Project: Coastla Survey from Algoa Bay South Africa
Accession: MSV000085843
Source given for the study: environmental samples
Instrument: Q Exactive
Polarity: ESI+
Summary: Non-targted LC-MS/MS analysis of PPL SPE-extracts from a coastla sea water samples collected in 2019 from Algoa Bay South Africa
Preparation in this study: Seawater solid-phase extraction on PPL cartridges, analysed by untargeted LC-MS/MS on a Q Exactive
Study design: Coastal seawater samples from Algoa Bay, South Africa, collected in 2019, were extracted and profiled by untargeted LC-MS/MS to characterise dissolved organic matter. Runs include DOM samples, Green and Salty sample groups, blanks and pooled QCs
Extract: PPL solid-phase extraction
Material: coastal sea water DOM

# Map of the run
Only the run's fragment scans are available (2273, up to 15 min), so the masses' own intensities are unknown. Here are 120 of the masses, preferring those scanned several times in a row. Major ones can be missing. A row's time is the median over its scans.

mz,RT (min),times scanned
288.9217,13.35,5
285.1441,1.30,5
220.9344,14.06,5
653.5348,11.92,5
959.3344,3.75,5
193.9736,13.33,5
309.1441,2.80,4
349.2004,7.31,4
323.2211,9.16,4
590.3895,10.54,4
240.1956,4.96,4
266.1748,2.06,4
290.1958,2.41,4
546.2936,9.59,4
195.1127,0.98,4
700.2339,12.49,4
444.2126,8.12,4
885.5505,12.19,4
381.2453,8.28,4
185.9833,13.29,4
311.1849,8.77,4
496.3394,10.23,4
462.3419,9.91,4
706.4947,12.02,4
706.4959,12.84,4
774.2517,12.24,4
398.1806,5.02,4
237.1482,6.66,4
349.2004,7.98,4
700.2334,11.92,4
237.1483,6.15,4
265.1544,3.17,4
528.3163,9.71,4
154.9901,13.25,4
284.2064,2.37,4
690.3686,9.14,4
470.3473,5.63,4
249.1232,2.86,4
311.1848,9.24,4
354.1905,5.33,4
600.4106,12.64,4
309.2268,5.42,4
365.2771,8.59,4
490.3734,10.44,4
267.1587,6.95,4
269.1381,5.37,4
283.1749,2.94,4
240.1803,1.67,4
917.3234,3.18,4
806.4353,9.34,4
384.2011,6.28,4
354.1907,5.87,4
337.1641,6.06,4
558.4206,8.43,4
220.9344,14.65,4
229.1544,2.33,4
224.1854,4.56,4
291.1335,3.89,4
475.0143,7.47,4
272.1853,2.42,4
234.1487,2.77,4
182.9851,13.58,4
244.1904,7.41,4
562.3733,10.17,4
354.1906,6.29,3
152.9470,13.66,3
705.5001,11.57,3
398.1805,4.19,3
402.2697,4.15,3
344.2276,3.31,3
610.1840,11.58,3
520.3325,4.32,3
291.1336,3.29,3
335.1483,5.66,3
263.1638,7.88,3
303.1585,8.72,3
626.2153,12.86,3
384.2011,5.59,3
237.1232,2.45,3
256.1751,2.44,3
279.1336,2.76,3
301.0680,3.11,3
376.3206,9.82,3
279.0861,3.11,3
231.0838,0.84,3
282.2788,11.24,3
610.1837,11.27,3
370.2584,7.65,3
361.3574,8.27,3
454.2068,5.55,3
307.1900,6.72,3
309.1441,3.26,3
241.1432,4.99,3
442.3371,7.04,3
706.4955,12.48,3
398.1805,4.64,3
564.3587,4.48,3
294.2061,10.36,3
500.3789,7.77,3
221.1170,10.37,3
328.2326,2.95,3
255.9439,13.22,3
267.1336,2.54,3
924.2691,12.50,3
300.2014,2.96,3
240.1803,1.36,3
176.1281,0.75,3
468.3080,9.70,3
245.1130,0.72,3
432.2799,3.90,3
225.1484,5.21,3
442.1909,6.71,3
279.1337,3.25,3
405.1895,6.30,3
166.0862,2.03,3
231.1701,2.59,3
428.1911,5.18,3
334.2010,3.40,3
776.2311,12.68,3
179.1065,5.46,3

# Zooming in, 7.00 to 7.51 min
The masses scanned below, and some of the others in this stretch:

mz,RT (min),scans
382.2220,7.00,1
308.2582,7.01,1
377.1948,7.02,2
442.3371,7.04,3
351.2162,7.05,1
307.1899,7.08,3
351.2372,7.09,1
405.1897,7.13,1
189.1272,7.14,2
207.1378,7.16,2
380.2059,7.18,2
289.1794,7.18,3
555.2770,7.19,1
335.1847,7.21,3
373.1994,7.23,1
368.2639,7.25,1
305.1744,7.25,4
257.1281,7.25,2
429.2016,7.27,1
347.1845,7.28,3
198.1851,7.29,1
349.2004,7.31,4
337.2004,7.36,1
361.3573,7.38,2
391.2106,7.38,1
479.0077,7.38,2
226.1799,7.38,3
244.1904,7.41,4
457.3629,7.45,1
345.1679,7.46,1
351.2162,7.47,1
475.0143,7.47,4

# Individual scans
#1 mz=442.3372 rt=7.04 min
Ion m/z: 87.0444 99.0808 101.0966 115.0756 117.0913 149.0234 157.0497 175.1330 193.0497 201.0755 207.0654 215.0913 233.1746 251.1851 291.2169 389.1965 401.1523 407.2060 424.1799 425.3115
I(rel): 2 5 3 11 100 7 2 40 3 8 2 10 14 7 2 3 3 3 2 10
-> Likely PPG (7), CC(O)COC(C)COC(C)COC(C)COC(C)COC(C)COC(C)CO (C21H44O8, [M+NH4]+).
Peak formulas, by exact mass:
- 425.3115 = C21H45O8+ (loss of NH3)
- 251.1851 = C12H27O5+
- 233.1746 = C12H25O4+
- 215.0913 = C10H15O5+
- 201.0755 = C9H13O5+
- 175.1330 = C9H19O3+
- 117.0913 = C6H13O2+
- 115.0756 = C6H11O2+
- 99.0808 = C6H11O+
Structure candidates for C21H44O8 [M+NH4]+, most likely first:
- PPG (7), CC(O)COC(C)COC(C)COC(C)COC(C)COC(C)COC(C)CO, p=73%
- CC(O)COCC(C)OCC(C)OCC(C)OCC(C)OCC(C)OCC(C)O, p=4%
- none of these, p=23%

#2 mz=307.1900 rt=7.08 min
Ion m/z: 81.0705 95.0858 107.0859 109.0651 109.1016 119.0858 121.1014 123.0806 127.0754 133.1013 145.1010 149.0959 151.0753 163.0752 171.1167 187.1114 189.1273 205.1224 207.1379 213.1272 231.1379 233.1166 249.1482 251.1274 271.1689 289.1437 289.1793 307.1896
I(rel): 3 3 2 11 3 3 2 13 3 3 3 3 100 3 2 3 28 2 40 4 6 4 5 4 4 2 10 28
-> Ion formula C18H27O4+; adduct and structure open.
Peak formulas, by exact mass:
- 307.1896 = C18H27O4+ (precursor)
- 249.1482 = C15H21O3+ (loss of C3H6O)
- 231.1379 = C15H19O2+ (loss of C3H8O2)
- 207.1379 = C13H19O2+
- 189.1273 = C13H17O+
- 151.0753 = C9H11O2+
- 123.0806 = C8H11O+
- 109.0651 = C7H9O+

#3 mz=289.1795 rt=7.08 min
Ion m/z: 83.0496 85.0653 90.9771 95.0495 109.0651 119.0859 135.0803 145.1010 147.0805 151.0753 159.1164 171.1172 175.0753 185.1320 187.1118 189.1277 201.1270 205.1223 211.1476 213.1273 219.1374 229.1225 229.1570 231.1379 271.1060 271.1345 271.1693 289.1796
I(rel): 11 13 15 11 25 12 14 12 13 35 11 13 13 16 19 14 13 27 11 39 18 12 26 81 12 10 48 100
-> Ion formula C18H25O3+; adduct and structure open.
Peak formulas, by exact mass:
- 289.1796 = C18H25O3+ (precursor)
- 271.1693 = C18H23O2+ (loss of H2O)
- 231.1379 = C15H19O2+ (loss of C3H6O)
- 229.1225 = C15H17O2+ (loss of C3H8O)
- 213.1273 = C15H17O+ (loss of C3H8O2)
- 211.1476 = C16H19+ (loss of C2H6O3)
- 205.1223 = C13H17O2+ (loss of C5H8O)
- 201.1270 = C14H17O+ (loss of C4H8O2)
- 189.1277 = C13H17O+
- 187.1118 = C13H15O+
- 185.1320 = C14H17+
- 175.0753 = C11H11O2+
- 171.1172 = C13H15+
- 159.1164 = C12H15+
- 151.0753 = C9H11O2+
- 147.0805 = C10H11O+
- 145.1010 = C11H13+
- 135.0803 = C9H11O+
- 119.0859 = C9H11+
- 109.0651 = C7H9O+
- 95.0495 = C6H7O+
- 85.0653 = C5H9O+
- 83.0496 = C5H7O+

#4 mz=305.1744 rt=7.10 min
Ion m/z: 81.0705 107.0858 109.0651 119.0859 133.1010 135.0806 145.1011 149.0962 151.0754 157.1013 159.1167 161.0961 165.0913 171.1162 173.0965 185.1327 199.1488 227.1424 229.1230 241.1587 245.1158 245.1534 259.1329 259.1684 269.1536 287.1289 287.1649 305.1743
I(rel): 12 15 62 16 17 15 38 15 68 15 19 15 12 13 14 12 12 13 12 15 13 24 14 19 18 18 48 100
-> Ion formula C18H25O4+; adduct and structure open.
Peak formulas, by exact mass:
- 305.1743 = C18H25O4+ (precursor)
- 287.1649 = C18H23O3+ (loss of H2O)
- 269.1536 = C18H21O2+ (loss of 2 H2O)
- 259.1329 = C16H19O3+ (loss of C2H6O)
- 245.1534 = C16H21O2+ (loss of C2H4O2)
- 241.1587 = C17H21O+ (loss of CH2O2 + H2O)
- 229.1230 = C15H17O2+ (loss of C3H8O2)
- 199.1488 = C15H19+
- 185.1327 = C14H17+
- 173.0965 = C12H13O+
- 171.1162 = C13H15+
- 165.0913 = C10H13O2+
- 161.0961 = C11H13O+
- 159.1167 = C12H15+
- 157.1013 = C12H13+
- 151.0754 = C9H11O2+
- 149.0962 = C10H13O+
- 145.1011 = C11H13+
- 135.0806 = C9H11O+
- 133.1010 = C10H13+
- 119.0859 = C9H11+
- 109.0651 = C7H9O+
- 107.0858 = C8H11+
- 81.0705 = C6H9+
Structure candidates for C18H24O4 [M+H]+, most likely first:
- C=C1CCC(C2CC(=O)OC2=O)C(=O)CCC2C1CC2(C)C, p=15%
- CC1=CC2(C)C(C3C(C)=CC2(C)C(=O)C3(C)O)C(C)(O)C1=O, p=8%
- C=CC1C(C)(C)C(=O)C2CC1(C)C1C3OC(=O)CC3OC21C, p=4%
- CC1=CC2C3C(C(C)=C(C)C(=O)C3(C)O)C1(C)C(=O)C2(C)O, p=4%
- CC1CCC2C3=C1C(=O)OC3(O)C1(C)CC(=O)CC1CC2C, p=4%
- none of these, p=65%

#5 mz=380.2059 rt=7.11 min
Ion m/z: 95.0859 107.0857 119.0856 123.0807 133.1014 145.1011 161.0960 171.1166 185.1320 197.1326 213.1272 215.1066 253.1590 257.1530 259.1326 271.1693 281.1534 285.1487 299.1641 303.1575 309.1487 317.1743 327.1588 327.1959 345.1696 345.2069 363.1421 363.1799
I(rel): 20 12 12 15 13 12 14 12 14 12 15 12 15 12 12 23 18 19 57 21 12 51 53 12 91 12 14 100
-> Ion formula C20H30NO6+; adduct and structure open.
Peak formulas, by exact mass:
- 363.1799 = C20H27O6+ (loss of NH3)
- 345.1696 = C20H25O5+ (loss of H2O + NH3)
- 327.1588 = C20H23O4+ (loss of 2 H2O + NH3)
- 309.1487 = C20H21O3+
- 299.1641 = C19H23O3+
- 285.1487 = C18H21O3+
- 281.1534 = C19H21O2+
- 271.1693 = C18H23O2+
- 259.1326 = C16H19O3+
- 253.1590 = C18H21O+
- 215.1066 = C14H15O2+
- 213.1272 = C15H17O+
- 197.1326 = C15H17+
- 185.1320 = C14H17+
- 171.1166 = C13H15+
- 161.0960 = C11H13O+
- 145.1011 = C11H13+
- 133.1014 = C10H13+
- 123.0807 = C8H11O+
- 119.0856 = C9H11+
- 107.0857 = C8H11+
- 95.0859 = C7H11+

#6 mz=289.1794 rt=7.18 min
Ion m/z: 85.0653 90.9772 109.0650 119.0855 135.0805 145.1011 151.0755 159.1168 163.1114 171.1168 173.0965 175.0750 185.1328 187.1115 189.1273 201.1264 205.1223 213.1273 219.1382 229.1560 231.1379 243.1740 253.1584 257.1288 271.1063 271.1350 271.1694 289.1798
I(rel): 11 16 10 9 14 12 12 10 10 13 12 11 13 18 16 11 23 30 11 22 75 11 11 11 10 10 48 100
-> Ion formula C18H25O3+; adduct and structure open.
Peak formulas, by exact mass:
- 289.1798 = C18H25O3+ (precursor)
- 271.1694 = C18H23O2+ (loss of H2O)
- 253.1584 = C18H21O+ (loss of 2 H2O)
- 243.1740 = C17H23O+ (loss of CH2O2)
- 231.1379 = C15H19O2+ (loss of C3H6O)
- 219.1382 = C14H19O2+ (loss of C4H6O)
- 213.1273 = C15H17O+ (loss of C3H8O2)
- 205.1223 = C13H17O2+ (loss of C5H8O)
- 189.1273 = C13H17O+
- 187.1115 = C13H15O+
- 185.1328 = C14H17+
- 175.0750 = C11H11O2+
- 173.0965 = C12H13O+
- 171.1168 = C13H15+
- 163.1114 = C11H15O+
- 159.1168 = C12H15+
- 151.0755 = C9H11O2+
- 145.1011 = C11H13+
- 135.0805 = C9H11O+
- 119.0855 = C9H11+
- 109.0650 = C7H9O+
- 85.0653 = C5H9O+

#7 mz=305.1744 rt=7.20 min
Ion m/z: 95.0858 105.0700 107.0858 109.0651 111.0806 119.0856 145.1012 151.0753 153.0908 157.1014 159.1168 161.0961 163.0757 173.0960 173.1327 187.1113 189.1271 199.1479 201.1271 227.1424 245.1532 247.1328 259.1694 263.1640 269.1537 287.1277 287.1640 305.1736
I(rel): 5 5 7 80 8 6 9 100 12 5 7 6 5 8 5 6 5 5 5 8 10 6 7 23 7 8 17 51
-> Ion formula C18H25O4+; adduct and structure open.
Peak formulas, by exact mass:
- 305.1736 = C18H25O4+ (precursor)
- 287.1640 = C18H23O3+ (loss of H2O)
- 269.1537 = C18H21O2+ (loss of 2 H2O)
- 263.1640 = C16H23O3+ (loss of C2H2O)
- 259.1694 = C17H23O2+ (loss of CH2O2)
- 247.1328 = C15H19O3+ (loss of C3H6O)
- 245.1532 = C16H21O2+ (loss of C2H4O2)
- 201.1271 = C14H17O+
- 199.1479 = C15H19+
- 189.1271 = C13H17O+
- 187.1113 = C13H15O+
- 173.1327 = C13H17+
- 173.0960 = C12H13O+
- 163.0757 = C10H11O2+
- 161.0961 = C11H13O+
- 159.1168 = C12H15+
- 157.1014 = C12H13+
- 153.0908 = C9H13O2+
- 151.0753 = C9H11O2+
- 145.1012 = C11H13+
- 119.0856 = C9H11+
- 111.0806 = C7H11O+
- 109.0651 = C7H9O+
- 107.0858 = C8H11+
- 105.0700 = C8H9+
- 95.0858 = C7H11+

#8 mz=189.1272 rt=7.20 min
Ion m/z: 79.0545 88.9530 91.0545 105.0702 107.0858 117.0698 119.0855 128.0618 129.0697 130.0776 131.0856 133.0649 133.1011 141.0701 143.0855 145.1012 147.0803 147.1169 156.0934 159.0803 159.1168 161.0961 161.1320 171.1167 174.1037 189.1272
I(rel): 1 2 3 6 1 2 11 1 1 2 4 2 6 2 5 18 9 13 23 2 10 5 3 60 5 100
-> Ion formula C13H17O+; adduct and structure open.
Peak formulas, by exact mass:
- 189.1272 = C13H17O+ (precursor)
- 171.1167 = C13H15+ (loss of H2O)
- 161.1320 = C12H17+ (loss of CO)
- 161.0961 = C11H13O+ (loss of C2H4)
- 159.1168 = C12H15+ (loss of CH2O)
- 156.0934 = C12H12+•
- 147.1169 = C11H15+ (loss of C2H2O)
- 147.0803 = C10H11O+ (loss of C3H6)
- 145.1012 = C11H13+ (loss of C2H4O)
- 143.0855 = C11H11+ (loss of C2H6O)
- 133.1011 = C10H13+ (loss of C3H4O)
- 131.0856 = C10H11+ (loss of C3H6O)
- 119.0855 = C9H11+ (loss of C4H6O)
- 105.0702 = C8H9+ (loss of C5H8O)
- 91.0545 = C7H7+ (loss of C6H10O)

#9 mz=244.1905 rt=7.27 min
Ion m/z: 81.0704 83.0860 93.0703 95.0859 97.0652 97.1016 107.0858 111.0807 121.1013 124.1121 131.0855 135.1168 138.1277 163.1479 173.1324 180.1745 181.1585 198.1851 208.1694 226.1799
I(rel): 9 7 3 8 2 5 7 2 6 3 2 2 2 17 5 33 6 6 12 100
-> C13H26NO3+; most likely C13H25NO3 as [M+H]+. No structure assigned.
Peak formulas, by exact mass:
- 226.1799 = C13H24NO2+ (loss of H2O)
- 208.1694 = C13H22NO+ (loss of 2 H2O)
- 198.1851 = C12H24NO+ (loss of CH2O2)
- 181.1585 = C12H21O+ (loss of CH5NO2)
- 180.1745 = C12H22N+ (loss of CH2O2 + H2O)
- 173.1324 = C13H17+
- 163.1479 = C12H19+
- 121.1013 = C9H13+
- 107.0858 = C8H11+
- 97.1016 = C7H13+
- 95.0859 = C7H11+
- 83.0860 = C6H11+
- 81.0704 = C6H9+
Structure candidates for C13H25NO3 [M+H]+, most likely first:
- 13-amino-13-oxotridecanoic acid, NC(=O)CCCCCCCCCCCC(=O)O (in silico), p=21%
- none of these, p=79%

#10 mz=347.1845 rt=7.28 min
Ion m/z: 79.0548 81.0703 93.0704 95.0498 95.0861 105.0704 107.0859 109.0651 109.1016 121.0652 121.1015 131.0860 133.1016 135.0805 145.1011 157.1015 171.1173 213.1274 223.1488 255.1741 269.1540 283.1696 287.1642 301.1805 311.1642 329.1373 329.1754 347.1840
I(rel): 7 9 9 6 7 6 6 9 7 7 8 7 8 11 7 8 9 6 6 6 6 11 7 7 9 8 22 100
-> Ion formula C20H27O5+; adduct and structure open.
Peak formulas, by exact mass:
- 347.1840 = C20H27O5+ (precursor)
- 329.1754 = C20H25O4+ (loss of H2O)
- 311.1642 = C20H23O3+ (loss of 2 H2O)
- 301.1805 = C19H25O3+ (loss of CH2O2)
- 287.1642 = C18H23O3+ (loss of C2H4O2)
- 283.1696 = C19H23O2+ (loss of CH2O2 + H2O)
- 269.1540 = C18H21O2+ (loss of C2H6O3)
- 255.1741 = C18H23O+ (loss of C2H4O4)
- 223.1488 = C17H19+
- 213.1274 = C15H17O+
- 171.1173 = C13H15+
- 157.1015 = C12H13+
- 145.1011 = C11H13+
- 135.0805 = C9H11O+
- 133.1016 = C10H13+
- 131.0860 = C10H11+
- 121.1015 = C9H13+
- 121.0652 = C8H9O+
- 109.1016 = C8H13+
- 109.0651 = C7H9O+
- 107.0859 = C8H11+
- 105.0704 = C8H9+
- 95.0861 = C7H11+
- 95.0498 = C6H7O+
- 93.0704 = C7H9+
- 81.0703 = C6H9+
- 79.0548 = C6H7+

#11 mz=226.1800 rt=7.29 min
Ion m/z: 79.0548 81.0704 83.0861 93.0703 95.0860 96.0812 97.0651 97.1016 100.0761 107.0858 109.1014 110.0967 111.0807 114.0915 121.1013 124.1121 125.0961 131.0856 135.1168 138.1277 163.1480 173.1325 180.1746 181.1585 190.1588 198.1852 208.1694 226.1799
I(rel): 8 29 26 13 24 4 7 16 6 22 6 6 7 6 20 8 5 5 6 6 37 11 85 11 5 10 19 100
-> Comes out with scan 9, and the two masses fit one molecule, C13H25NO3, as [M+H]+ there and [M+H-H2O]+ here. The ion is then C13H24NO2+.
Peak formulas, by exact mass:
- 226.1799 = C13H24NO2+ (precursor)
- 208.1694 = C13H22NO+ (loss of H2O)
- 190.1588 = C13H20N+ (loss of 2 H2O)
- 181.1585 = C12H21O+ (loss of CH3NO)
- 180.1746 = C12H22N+ (loss of CH2O2)
- 173.1325 = C13H17+ (loss of 2 H2O + NH3)
- 163.1480 = C12H19+ (loss of CH5NO2)
- 138.1277 = C9H16N+ (loss of C4H8O2)
- 135.1168 = C10H15+ (loss of C3H9NO2)
- 131.0856 = C10H11+
- 125.0961 = C8H13O+
- 124.1121 = C8H14N+
- 121.1013 = C9H13+
- 114.0915 = C6H12NO+
- 111.0807 = C7H11O+
- 110.0967 = C7H12N+
- 109.1014 = C8H13+
- 107.0858 = C8H11+
- 100.0761 = C5H10NO+
- 97.1016 = C7H13+
- 97.0651 = C6H9O+
- 96.0812 = C6H10N+
- 95.0860 = C7H11+
- 93.0703 = C7H9+
- 83.0861 = C6H11+
- 81.0704 = C6H9+
- 79.0548 = C6H7+

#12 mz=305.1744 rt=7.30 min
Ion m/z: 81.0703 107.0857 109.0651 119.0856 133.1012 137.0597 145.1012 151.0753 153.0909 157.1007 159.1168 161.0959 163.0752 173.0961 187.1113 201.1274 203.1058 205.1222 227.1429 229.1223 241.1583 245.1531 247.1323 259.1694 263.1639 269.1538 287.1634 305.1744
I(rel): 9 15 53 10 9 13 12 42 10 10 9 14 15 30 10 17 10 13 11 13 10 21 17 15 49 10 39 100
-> Ion formula C18H25O4+; adduct and structure open.
Peak formulas, by exact mass:
- 305.1744 = C18H25O4+ (precursor)
- 269.1538 = C18H21O2+ (loss of 2 H2O)
- 263.1639 = C16H23O3+ (loss of C2H2O)
- 259.1694 = C17H23O2+ (loss of CH2O2)
- 245.1531 = C16H21O2+ (loss of C2H4O2)
- 241.1583 = C17H21O+ (loss of CH2O2 + H2O)
- 229.1223 = C15H17O2+ (loss of C3H8O2)
- 227.1429 = C16H19O+ (loss of C2H6O3)
- 205.1222 = C13H17O2+
- 201.1274 = C14H17O+
- 187.1113 = C13H15O+
- 173.0961 = C12H13O+
- 163.0752 = C10H11O2+
- 161.0959 = C11H13O+
- 159.1168 = C12H15+
- 157.1007 = C12H13+
- 153.0909 = C9H13O2+
- 151.0753 = C9H11O2+
- 145.1012 = C11H13+
- 137.0597 = C8H9O2+
- 133.1012 = C10H13+
- 119.0856 = C9H11+
- 109.0651 = C7H9O+
- 107.0857 = C8H11+
- 81.0703 = C6H9+

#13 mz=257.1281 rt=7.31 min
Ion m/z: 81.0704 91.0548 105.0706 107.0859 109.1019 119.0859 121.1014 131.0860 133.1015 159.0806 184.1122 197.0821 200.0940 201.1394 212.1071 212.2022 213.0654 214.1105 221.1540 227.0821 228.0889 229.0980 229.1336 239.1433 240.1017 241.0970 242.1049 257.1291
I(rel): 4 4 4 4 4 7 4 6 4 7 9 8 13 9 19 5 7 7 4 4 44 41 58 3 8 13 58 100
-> Ion formula C15H17N2O2+; adduct and structure open.
Peak formulas, by exact mass:
- 257.1291 = C15H17N2O2+ (precursor)
- 242.1049 = C14H14N2O2+•
- 241.0970 = C14H13N2O2+ (loss of CH4)
- 240.1017 = C15H14NO2+ (loss of NH3)
- 229.1336 = C14H17N2O+ (loss of CO)
- 229.0980 = C13H13N2O2+ (loss of C2H4)
- 228.0889 = C13H12N2O2+•
- 227.0821 = C13H11N2O2+ (loss of C2H6)
- 214.1105 = C13H14N2O+•
- 213.0654 = C12H9N2O2+ (loss of C3H8)
- 212.1071 = C14H14NO+ (loss of CH3NO)
- 201.1394 = C13H17N2+ (loss of C2O2)
- 200.0940 = C12H12N2O+•
- 184.1122 = C13H14N+ (loss of C2H3NO2)
- 159.0806 = C11H11O+ (loss of C4H6N2O)
- 133.1015 = C10H13+
- 131.0860 = C10H11+
- 121.1014 = C9H13+
- 119.0859 = C9H11+
- 109.1019 = C8H13+
- 107.0859 = C8H11+
- 105.0706 = C8H9+
- 91.0548 = C7H7+
- 81.0704 = C6H9+

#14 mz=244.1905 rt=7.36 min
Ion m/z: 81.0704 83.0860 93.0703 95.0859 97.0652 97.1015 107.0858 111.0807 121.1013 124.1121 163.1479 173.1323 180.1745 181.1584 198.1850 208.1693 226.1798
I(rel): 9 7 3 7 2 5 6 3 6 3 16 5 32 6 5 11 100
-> C13H26NO3+; most likely C13H25NO3 as [M+H]+. No structure assigned. Likely class: Fatty Acyls.
Peak formulas, by exact mass:
- 226.1798 = C13H24NO2+ (loss of H2O)
- 208.1693 = C13H22NO+ (loss of 2 H2O)
- 198.1850 = C12H24NO+ (loss of CH2O2)
- 181.1584 = C12H21O+ (loss of CH5NO2)
- 180.1745 = C12H22N+ (loss of CH2O2 + H2O)
- 173.1323 = C13H17+
- 163.1479 = C12H19+
- 121.1013 = C9H13+
- 107.0858 = C8H11+
- 97.1015 = C7H13+
- 95.0859 = C7H11+
- 83.0860 = C6H11+
- 81.0704 = C6H9+
Structure candidates for C13H25NO3 [M+H]+, most likely first:
- 13-amino-13-oxotridecanoic acid, NC(=O)CCCCCCCCCCCC(=O)O (in silico), p=21%
- none of these, p=79%

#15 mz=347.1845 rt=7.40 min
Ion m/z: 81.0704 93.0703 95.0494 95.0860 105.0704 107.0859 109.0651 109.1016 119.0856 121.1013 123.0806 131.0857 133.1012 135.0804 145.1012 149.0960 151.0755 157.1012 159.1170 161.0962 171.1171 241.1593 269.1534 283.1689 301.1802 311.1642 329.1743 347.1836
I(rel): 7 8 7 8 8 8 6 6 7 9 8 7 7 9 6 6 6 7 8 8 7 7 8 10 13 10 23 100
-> Losses from the precursor: H2O to 329.1743, 2 H2O to 311.1642, CH2O2 to 301.1802, CH2O2 + H2O to 283.1689. Fragments with one fitting formula: 171.1171 C13H15+, 161.0962 C11H13O+, 159.1170 C12H15+, 157.1012 C12H13+, 149.0960 C10H13O+, 145.1012 C11H13+, 135.0804 C9H11O+, 133.1012 C10H13+, 131.0857 C10H11+, 123.0806 C8H11O+, 121.1013 C9H13+, 119.0856 C9H11+, 109.1016 C8H13+, 109.0651 C7H9O+, 107.0859 C8H11+, 105.0704 C8H9+, 95.0860 C7H11+, 95.0494 C6H7O+, 93.0703 C7H9+, 81.0704 C6H9+.

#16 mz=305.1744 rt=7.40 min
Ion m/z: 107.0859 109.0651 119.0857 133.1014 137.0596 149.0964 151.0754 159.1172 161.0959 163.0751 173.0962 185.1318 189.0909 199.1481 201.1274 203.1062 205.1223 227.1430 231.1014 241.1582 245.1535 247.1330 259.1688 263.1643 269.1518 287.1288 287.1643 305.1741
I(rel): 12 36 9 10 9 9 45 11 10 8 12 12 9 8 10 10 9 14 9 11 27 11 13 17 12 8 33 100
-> Ion formula C18H25O4+; adduct and structure open.
Peak formulas, by exact mass:
- 305.1741 = C18H25O4+ (precursor)
- 287.1643 = C18H23O3+ (loss of H2O)
- 263.1643 = C16H23O3+ (loss of C2H2O)
- 259.1688 = C17H23O2+ (loss of CH2O2)
- 247.1330 = C15H19O3+ (loss of C3H6O)
- 245.1535 = C16H21O2+ (loss of C2H4O2)
- 231.1014 = C14H15O3+ (loss of C4H10O)
- 227.1430 = C16H19O+ (loss of C2H6O3)
- 205.1223 = C13H17O2+
- 203.1062 = C13H15O2+
- 201.1274 = C14H17O+
- 199.1481 = C15H19+
- 189.0909 = C12H13O2+
- 173.0962 = C12H13O+
- 163.0751 = C10H11O2+
- 161.0959 = C11H13O+
- 159.1172 = C12H15+
- 151.0754 = C9H11O2+
- 149.0964 = C10H13O+
- 137.0596 = C8H9O2+
- 133.1014 = C10H13+
- 119.0857 = C9H11+
- 109.0651 = C7H9O+
- 107.0859 = C8H11+

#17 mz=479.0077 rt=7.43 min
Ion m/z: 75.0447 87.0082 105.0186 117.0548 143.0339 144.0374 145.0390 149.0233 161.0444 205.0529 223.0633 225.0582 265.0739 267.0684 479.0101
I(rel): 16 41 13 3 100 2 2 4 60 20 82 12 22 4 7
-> Ranked ion formulas (unconfirmed): C19H16BrN2O8+ 0.08. Fragments with one fitting formula: 143.0339 C6H7O4+, 105.0186 C3H5O4+, 87.0082 C3H3O3+, 75.0447 C3H7O2+.

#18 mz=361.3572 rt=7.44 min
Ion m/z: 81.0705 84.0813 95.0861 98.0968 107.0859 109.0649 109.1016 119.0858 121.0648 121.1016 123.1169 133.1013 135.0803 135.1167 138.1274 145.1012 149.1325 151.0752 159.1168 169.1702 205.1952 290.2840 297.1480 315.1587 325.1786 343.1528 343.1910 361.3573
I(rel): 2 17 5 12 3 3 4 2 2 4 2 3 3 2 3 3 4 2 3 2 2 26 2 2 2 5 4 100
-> C24H45N2+; most likely C24H44N2 as [M+H]+. No structure assigned.
Peak formulas, by exact mass:
- 361.3573 = C24H45N2+ (precursor)
- 290.2840 = C20H36N+ (loss of C4H9N)
- 205.1952 = C15H25+
- 169.1702 = C10H21N2+
- 159.1168 = C12H15+
- 149.1325 = C11H17+
- 145.1012 = C11H13+
- 138.1274 = C9H16N+
- 135.1167 = C10H15+
- 133.1013 = C10H13+
- 123.1169 = C9H15+
- 121.1016 = C9H13+
- 119.0858 = C9H11+
- 109.1016 = C8H13+
- 107.0859 = C8H11+
- 98.0968 = C6H12N+
- 95.0861 = C7H11+
- 84.0813 = C5H10N+
- 81.0705 = C6H9+

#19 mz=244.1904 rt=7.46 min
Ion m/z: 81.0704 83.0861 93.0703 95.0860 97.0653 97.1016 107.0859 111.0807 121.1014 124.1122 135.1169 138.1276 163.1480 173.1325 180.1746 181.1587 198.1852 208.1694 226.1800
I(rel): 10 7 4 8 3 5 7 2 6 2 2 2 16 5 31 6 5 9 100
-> C13H26NO3+; most likely C13H25NO3 as [M+H]+. No structure assigned. Likely class: Fatty Acyls.
Peak formulas, by exact mass:
- 226.1800 = C13H24NO2+ (loss of H2O)
- 208.1694 = C13H22NO+ (loss of 2 H2O)
- 198.1852 = C12H24NO+ (loss of CH2O2)
- 181.1587 = C12H21O+ (loss of CH5NO2)
- 180.1746 = C12H22N+ (loss of CH2O2 + H2O)
- 173.1325 = C13H17+
- 163.1480 = C12H19+
- 121.1014 = C9H13+
- 107.0859 = C8H11+
- 97.1016 = C7H13+
- 95.0860 = C7H11+
- 83.0861 = C6H11+
- 81.0704 = C6H9+
Structure candidates for C13H25NO3 [M+H]+, most likely first:
- 13-amino-13-oxotridecanoic acid, NC(=O)CCCCCCCCCCCC(=O)O (in silico), p=21%
- none of these, p=79%

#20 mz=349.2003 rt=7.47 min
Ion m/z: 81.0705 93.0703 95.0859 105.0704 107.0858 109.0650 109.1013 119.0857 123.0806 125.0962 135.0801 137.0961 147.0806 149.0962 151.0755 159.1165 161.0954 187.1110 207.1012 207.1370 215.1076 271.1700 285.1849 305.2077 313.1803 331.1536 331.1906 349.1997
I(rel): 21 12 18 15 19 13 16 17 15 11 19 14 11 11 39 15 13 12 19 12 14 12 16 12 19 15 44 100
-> Ion formula C20H29O5+; adduct and structure open.
Peak formulas, by exact mass:
- 349.1997 = C20H29O5+ (precursor)
- 331.1906 = C20H27O4+ (loss of H2O)
- 313.1803 = C20H25O3+ (loss of 2 H2O)
- 285.1849 = C19H25O2+ (loss of CH2O2 + H2O)
- 271.1700 = C18H23O2+ (loss of C2H6O3)
- 215.1076 = C14H15O2+
- 207.1012 = C12H15O3+
- 159.1165 = C12H15+
- 151.0755 = C9H11O2+
- 149.0962 = C10H13O+
- 147.0806 = C10H11O+
- 137.0961 = C9H13O+
- 135.0801 = C9H11O+
- 125.0962 = C8H13O+
- 123.0806 = C8H11O+
- 119.0857 = C9H11+
- 109.1013 = C8H13+
- 109.0650 = C7H9O+
- 107.0858 = C8H11+
- 105.0704 = C8H9+
- 95.0859 = C7H11+
- 93.0703 = C7H9+
- 81.0705 = C6H9+

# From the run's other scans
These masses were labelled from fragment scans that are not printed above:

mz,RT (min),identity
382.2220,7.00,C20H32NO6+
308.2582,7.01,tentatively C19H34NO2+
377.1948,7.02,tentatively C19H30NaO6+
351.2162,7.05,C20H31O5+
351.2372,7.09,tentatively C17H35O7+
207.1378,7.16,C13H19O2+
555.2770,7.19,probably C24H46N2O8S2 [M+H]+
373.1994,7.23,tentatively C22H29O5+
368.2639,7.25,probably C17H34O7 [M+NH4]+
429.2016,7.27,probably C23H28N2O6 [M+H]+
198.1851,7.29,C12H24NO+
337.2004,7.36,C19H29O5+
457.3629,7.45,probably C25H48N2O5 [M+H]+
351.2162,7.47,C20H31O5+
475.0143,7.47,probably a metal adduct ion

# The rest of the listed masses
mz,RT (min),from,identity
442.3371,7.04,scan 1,"likely PPG (7), C21H44O8 [M+NH4]+, usually a lab contaminant"
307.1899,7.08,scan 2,C18H27O4+
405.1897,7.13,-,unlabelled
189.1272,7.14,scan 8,C13H17O+
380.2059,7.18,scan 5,C20H30NO6+
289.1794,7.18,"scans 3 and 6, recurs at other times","C18H25O3+ (perhaps background, or a peak's tail)"
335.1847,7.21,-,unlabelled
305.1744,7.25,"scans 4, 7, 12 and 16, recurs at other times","C18H25O4+ (perhaps background, or a peak's tail)"
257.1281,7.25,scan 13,C15H17N2O2+
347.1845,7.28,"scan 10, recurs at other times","C20H27O5+ (perhaps background, or a peak's tail)"
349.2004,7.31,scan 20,C20H29O5+
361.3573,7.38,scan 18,probably C24H44N2 [M+H]+
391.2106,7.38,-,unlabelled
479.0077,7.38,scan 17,unlabelled
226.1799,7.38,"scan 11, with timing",probably [M+H-H2O]+ of the molecule that gives 244.1904 (C13H25NO3)
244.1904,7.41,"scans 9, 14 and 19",probably C13H25NO3 [M+H]+
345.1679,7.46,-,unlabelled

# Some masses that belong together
- At 7.41 min, 2 masses probably come from one molecule, C13H25NO3: 244.1904 [M+H]+ and 226.1799 [M+H-H2O]+.